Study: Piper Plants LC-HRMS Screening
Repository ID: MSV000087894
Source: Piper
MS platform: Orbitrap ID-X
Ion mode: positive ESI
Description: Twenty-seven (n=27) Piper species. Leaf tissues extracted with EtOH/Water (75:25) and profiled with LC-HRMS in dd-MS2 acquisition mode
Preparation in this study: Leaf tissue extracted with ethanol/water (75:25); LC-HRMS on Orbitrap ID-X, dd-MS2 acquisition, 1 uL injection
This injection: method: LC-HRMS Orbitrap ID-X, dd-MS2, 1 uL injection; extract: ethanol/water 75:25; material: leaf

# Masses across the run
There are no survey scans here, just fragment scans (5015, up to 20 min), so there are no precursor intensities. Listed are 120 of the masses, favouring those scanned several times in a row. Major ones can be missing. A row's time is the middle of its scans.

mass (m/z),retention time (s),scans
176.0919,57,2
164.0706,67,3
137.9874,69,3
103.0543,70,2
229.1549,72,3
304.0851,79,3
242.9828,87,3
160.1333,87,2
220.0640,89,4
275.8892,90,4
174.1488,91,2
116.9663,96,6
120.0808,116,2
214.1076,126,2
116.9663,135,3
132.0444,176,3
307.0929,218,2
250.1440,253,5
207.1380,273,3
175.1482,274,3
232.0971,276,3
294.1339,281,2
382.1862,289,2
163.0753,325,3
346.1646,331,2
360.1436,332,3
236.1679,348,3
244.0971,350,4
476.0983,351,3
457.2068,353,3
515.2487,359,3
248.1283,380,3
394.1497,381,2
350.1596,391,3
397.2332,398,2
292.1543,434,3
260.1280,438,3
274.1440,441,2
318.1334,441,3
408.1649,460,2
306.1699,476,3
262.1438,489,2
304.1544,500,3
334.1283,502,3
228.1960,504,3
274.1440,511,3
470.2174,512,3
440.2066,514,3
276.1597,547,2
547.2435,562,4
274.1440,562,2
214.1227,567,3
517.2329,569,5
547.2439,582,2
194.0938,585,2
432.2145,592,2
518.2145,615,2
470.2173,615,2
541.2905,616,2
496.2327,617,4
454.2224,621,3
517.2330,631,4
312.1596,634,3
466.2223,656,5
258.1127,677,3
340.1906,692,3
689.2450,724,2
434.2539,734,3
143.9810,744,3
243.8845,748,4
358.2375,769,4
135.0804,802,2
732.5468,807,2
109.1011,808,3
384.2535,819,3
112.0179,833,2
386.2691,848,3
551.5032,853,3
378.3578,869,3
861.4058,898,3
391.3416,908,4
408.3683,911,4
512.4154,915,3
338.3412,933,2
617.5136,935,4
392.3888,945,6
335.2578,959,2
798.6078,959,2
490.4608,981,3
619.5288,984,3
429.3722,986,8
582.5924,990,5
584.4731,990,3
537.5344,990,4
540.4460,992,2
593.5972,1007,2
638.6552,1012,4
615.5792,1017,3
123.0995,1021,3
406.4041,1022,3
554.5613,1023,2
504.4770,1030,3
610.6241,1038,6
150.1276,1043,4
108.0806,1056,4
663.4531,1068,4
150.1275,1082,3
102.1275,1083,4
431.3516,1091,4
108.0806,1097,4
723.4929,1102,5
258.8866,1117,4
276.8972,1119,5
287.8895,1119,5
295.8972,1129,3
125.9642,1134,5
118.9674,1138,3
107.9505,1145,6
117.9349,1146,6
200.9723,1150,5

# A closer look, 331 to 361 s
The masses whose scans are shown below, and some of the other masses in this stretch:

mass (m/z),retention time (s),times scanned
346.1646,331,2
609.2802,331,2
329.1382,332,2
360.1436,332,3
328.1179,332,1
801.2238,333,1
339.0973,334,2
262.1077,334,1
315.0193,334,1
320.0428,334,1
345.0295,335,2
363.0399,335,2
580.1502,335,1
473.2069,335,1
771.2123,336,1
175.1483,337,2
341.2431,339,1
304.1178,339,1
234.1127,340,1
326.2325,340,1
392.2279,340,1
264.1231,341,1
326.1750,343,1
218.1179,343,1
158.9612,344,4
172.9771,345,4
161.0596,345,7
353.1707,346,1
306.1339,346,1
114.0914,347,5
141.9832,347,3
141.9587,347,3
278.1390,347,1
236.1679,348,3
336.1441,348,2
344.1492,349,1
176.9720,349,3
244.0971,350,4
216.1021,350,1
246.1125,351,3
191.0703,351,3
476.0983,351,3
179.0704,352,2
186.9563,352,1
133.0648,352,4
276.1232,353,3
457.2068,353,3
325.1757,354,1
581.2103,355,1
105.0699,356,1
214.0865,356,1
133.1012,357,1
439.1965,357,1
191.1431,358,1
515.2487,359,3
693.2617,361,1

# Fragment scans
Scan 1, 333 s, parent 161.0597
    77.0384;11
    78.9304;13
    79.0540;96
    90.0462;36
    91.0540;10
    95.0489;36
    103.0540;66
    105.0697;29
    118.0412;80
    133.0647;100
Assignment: Composition C10H9O2+; not identified further. Class: Cinnamic acids and derivatives.

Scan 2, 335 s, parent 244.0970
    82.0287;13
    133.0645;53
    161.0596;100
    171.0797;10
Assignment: C14H14NO3+; most likely C14H13NO3 as [M+H]+. No structure assigned. Class: Cinnamic acids and derivatives.

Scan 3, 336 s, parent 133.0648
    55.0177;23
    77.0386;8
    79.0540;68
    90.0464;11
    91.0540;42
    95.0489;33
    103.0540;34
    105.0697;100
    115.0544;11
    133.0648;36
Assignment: Composition C9H9O+; not identified further. Possibly formed in the source.

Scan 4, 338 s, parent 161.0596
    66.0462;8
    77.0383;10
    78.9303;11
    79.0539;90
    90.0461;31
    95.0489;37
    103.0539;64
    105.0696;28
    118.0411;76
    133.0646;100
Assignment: Composition C10H9O2+; not identified further. Class: Cinnamic acids and derivatives.

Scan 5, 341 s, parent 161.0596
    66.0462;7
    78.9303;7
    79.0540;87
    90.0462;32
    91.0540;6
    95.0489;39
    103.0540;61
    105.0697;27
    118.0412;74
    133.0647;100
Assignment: Composition C10H9O2+; not identified further. Class: Cinnamic acids and derivatives.

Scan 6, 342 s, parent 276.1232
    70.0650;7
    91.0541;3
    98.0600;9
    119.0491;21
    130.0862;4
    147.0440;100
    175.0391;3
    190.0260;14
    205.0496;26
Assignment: Composition C15H18NO4+; not identified further.

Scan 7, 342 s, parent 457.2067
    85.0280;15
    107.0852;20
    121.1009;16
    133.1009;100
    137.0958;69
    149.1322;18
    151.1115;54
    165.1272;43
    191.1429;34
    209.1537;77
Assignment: Composition C22H33O10+; not identified further. Class: Fatty Acyls.

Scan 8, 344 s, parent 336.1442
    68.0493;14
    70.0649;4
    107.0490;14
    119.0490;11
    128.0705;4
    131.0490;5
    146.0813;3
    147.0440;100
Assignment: Composition C17H22NO6+; not identified further.

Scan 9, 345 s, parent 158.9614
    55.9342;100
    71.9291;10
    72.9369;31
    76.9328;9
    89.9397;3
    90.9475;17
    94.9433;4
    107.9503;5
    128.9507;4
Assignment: Likely salt cluster ion.

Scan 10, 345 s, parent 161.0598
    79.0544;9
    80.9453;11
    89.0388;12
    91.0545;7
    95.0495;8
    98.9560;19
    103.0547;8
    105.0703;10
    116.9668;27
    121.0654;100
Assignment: Composition C10H9O2+; not identified further.

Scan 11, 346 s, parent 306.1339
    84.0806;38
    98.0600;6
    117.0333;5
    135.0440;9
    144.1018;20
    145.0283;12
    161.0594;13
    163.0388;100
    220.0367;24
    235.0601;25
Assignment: Composition C16H20NO5+; not identified further.

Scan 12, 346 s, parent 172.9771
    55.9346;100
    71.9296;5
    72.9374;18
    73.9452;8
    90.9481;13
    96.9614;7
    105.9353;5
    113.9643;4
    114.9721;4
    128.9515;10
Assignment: Likely inorganic or metal-containing ion.

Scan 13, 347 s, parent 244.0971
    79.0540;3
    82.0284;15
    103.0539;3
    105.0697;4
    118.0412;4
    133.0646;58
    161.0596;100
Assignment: Fragments: 161.0596 C10H9O2+, 133.0646 C9H9O+. C14H14NO3+; most likely C14H13NO3 as [M+H]+. No structure assigned. Class: Cinnamic acids and derivatives.

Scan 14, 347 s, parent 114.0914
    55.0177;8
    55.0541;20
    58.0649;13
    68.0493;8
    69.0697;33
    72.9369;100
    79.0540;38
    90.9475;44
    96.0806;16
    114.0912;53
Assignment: C6H12NO+; most likely C6H11NO as [M+H]+. No structure assigned.

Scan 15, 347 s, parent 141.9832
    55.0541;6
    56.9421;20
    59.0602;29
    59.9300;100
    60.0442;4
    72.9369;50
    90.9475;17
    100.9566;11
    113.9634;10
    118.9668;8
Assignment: Likely inorganic or metal-containing ion.

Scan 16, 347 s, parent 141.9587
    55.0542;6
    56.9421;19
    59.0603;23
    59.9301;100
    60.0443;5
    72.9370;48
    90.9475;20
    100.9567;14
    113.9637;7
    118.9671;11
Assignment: Likely inorganic or metal-containing ion.

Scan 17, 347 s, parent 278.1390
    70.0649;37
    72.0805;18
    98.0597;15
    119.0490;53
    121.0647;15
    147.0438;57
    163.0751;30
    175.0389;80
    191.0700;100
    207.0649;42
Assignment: Assigned ions: 191.0700 C11H11O3+, 175.0389 C10H7O3+, 147.0438 C9H7O2+. Composition C15H20NO4+; not identified further. Class: Cinnamic acids and derivatives.

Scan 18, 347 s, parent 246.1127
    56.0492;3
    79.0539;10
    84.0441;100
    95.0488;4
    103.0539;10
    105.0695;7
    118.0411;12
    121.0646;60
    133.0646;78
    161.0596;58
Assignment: Assigned product ions: 161.0596 C10H9O2+, 133.0646 C9H9O+, 121.0646 C8H9O+, 84.0441 C4H6NO+. Composition C14H16NO3+; not identified further. Class: Cinnamic acids and derivatives.

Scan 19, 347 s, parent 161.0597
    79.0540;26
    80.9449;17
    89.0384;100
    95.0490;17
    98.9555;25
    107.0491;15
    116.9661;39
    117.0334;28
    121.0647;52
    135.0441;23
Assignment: Fragment formulas: 117.0334 C8H5O+, 89.0384 C7H5+. Composition C10H9O2+; not identified further.

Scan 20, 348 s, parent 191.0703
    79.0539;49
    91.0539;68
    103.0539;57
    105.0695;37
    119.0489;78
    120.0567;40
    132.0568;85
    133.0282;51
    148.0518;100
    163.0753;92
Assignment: Assigned ions: 163.0753 C10H11O2+, 119.0489 C8H7O+. Composition C11H11O3+; not identified further. Class: Cinnamic acids and derivatives.

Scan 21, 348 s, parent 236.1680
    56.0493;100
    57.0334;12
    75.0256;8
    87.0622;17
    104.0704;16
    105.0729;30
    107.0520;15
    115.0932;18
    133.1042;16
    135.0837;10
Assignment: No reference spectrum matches. Ranked ion formulas (unconfirmed): C11H26NO2S+ 0.81. Top candidate: [M+H]+ of C11H25NO2S. Under C11H26NO2S+: peaks explained: 133.1042 C7H17S+, 107.0520 C4H11OS+, 105.0729 C5H13S+, 104.0704 C4H10NO2+, 57.0334 C3H5O+, 56.0493 C3H6N+.

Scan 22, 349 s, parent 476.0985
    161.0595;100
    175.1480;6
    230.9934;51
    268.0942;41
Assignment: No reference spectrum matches. Ranked ion formulas (unconfirmed): C20H23NNaO9S+ 0.10.

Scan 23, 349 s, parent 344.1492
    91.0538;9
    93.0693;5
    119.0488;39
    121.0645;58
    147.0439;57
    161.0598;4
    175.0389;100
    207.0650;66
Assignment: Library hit: N-trans-Sinapoyltyramine; C19H21NO5; [M+H]+; COc1cc(C=CC(=O)NCCc2ccc(O)cc2)cc(OC)c1O. (Phenylpropanoids and polyketides / Cinnamic acids and derivatives)

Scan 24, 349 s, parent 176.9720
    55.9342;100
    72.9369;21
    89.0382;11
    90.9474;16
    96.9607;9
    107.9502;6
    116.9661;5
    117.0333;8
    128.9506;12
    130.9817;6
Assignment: Likely inorganic or metal-containing ion.

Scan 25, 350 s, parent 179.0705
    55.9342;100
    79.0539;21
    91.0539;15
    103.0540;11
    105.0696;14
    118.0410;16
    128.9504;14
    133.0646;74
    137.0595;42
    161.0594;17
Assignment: Composition C10H11O3+; not identified further. A better scan would help confirm this.

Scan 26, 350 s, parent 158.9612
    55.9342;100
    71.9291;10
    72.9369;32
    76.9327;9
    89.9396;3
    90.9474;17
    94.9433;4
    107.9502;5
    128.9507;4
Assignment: Likely inorganic or metal-containing ion.

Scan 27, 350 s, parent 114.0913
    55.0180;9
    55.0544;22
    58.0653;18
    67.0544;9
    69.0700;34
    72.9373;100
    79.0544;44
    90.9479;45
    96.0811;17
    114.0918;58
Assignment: Assigned ions: 96.0811 C6H10N+, 79.0544 C6H7+, 69.0700 C5H9+, 58.0653 C3H8N+, 55.0544 C4H7+, 55.0180 C3H3O+. C6H12NO+; most likely C6H11NO as [M+H]+. No structure assigned.

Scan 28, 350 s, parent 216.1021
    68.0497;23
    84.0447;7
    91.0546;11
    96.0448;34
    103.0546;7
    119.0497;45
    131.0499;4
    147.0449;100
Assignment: Fragment formulas: 119.0497 C8H7O+, 96.0448 C5H6NO+. C13H14NO2+; most likely C13H13NO2 as [M+H]+. No structure assigned. Class: Cinnamic acids and derivatives.
Candidates for C13H13NO2 [M+H]+, with the chance of each: O=C(C=Cc1ccc(O)cc1)N1C=CCC1 (in silico) (0.10); other (0.90)

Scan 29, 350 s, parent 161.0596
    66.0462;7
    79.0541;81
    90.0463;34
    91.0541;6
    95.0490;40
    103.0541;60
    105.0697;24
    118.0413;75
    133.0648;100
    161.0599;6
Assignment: Composition C10H9O2+; not identified further.

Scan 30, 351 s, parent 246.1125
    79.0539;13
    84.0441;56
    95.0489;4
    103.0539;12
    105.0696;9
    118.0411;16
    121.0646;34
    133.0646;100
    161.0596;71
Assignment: Fragments: 161.0596 C10H9O2+, 133.0646 C9H9O+, 121.0646 C8H9O+, 84.0441 C4H6NO+. Composition C14H16NO3+; not identified further. Class: Cinnamic acids and derivatives.

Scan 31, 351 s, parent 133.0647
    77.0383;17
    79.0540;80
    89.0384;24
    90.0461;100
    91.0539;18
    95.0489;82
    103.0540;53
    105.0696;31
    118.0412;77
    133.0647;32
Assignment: Composition C9H9O+; not identified further. A better scan would help confirm this.

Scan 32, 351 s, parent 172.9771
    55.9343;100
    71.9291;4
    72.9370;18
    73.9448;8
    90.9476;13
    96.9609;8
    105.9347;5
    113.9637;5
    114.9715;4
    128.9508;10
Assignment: Likely inorganic or metal-containing ion.

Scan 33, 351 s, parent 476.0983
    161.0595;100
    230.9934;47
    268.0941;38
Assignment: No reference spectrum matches. Ranked ion formulas (unconfirmed): C20H23NNaO9S+ 0.10.

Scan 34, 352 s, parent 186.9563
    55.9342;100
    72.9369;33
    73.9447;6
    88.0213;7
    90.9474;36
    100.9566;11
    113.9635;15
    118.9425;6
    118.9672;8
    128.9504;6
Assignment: Likely inorganic or metal-containing ion.

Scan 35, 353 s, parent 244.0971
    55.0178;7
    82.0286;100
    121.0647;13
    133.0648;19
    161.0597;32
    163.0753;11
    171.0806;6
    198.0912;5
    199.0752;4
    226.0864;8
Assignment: C14H14NO3+; most likely C14H13NO3 as [M+H]+. No structure assigned.

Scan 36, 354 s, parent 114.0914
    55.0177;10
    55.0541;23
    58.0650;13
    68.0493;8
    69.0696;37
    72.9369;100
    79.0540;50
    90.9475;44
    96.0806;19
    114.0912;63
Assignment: Peaks explained: 79.0540 C6H7+, 69.0696 C5H9+, 55.0541 C4H7+. C6H12NO+; most likely C6H11NO as [M+H]+. No structure assigned.

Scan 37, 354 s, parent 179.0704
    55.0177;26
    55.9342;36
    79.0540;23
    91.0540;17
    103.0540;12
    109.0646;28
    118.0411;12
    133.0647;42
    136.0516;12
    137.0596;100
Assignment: C10H11O3+; most likely C10H10O3 as [M+H]+. No structure assigned.

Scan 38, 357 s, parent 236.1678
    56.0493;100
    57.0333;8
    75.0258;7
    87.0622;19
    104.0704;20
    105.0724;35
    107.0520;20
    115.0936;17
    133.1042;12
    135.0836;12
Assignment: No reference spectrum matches. No confident formula. Fragments with one fitting formula: 104.0704 C4H10NO2+.

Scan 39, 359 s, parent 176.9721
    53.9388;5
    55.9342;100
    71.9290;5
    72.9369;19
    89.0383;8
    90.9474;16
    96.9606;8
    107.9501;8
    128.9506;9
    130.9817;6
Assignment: Likely inorganic or metal-containing ion.

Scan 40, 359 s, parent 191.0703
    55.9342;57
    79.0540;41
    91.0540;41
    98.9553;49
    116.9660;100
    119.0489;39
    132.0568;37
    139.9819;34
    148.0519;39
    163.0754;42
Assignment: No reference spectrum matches. No confident formula. Mass differences fit CO to 163.0754. Fragments with one fitting formula: 91.0540 C7H7+, 79.0540 C6H7+. Often a marker: 91.0540 (benzyl or tropylium); isomers are possible.

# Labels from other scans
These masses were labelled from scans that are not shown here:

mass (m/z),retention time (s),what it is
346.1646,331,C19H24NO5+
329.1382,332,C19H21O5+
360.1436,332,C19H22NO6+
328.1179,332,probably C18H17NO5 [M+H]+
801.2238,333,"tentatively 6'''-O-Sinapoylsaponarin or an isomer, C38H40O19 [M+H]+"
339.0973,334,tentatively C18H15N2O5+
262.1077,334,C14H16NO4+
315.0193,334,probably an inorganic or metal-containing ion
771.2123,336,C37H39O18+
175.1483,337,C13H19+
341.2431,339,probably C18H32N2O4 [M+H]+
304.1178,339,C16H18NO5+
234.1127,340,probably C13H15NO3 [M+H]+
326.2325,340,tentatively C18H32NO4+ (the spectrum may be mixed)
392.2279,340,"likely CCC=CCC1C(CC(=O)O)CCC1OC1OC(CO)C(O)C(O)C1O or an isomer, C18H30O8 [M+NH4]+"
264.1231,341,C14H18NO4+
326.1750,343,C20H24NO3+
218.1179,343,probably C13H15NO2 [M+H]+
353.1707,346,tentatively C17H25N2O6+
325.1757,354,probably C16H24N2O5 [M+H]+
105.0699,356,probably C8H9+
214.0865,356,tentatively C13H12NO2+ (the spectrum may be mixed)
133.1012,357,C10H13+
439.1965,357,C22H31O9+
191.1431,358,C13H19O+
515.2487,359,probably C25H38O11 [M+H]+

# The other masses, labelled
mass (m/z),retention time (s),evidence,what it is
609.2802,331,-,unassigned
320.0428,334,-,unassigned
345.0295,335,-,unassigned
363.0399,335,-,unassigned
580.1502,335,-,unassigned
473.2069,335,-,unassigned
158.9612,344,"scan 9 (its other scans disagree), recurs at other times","probably a salt cluster ion (perhaps background, or a peak's tail)"
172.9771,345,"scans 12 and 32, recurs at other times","probably an inorganic or metal-containing ion (perhaps background, or a peak's tail)"
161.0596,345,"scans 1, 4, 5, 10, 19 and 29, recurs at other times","C10H9O2+ (perhaps background, or a peak's tail)"
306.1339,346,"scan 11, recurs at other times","C16H20NO5+ (perhaps background, or a peak's tail)"
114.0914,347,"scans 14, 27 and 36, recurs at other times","probably C6H11NO [M+H]+ (perhaps background, or a peak's tail)"
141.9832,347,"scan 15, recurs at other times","probably an inorganic or metal-containing ion (perhaps background, or a peak's tail)"
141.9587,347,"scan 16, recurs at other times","probably an inorganic or metal-containing ion (perhaps background, or a peak's tail)"
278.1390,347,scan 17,C15H20NO4+
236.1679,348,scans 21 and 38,unassigned
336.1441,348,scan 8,C17H22NO6+
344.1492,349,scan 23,"putatively N-trans-Sinapoyltyramine, C19H21NO5 [M+H]+"
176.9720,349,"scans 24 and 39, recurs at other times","probably an inorganic or metal-containing ion (perhaps background, or a peak's tail)"
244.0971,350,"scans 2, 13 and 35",probably C14H13NO3 [M+H]+
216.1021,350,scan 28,probably C13H13NO2 [M+H]+
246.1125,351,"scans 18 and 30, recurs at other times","C14H16NO3+ (perhaps background, or a peak's tail)"
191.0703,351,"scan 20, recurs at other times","C11H11O3+ (perhaps background, or a peak's tail)"
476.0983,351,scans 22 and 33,unassigned
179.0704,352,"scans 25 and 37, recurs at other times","probably C10H10O3 [M+H]+ (perhaps background, or a peak's tail)"
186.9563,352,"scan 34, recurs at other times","probably an inorganic or metal-containing ion (perhaps background, or a peak's tail)"
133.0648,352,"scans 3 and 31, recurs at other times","C9H9O+ (perhaps background, or a peak's tail)"
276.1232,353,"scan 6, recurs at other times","C15H18NO4+ (perhaps background, or a peak's tail)"
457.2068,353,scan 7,C22H33O10+
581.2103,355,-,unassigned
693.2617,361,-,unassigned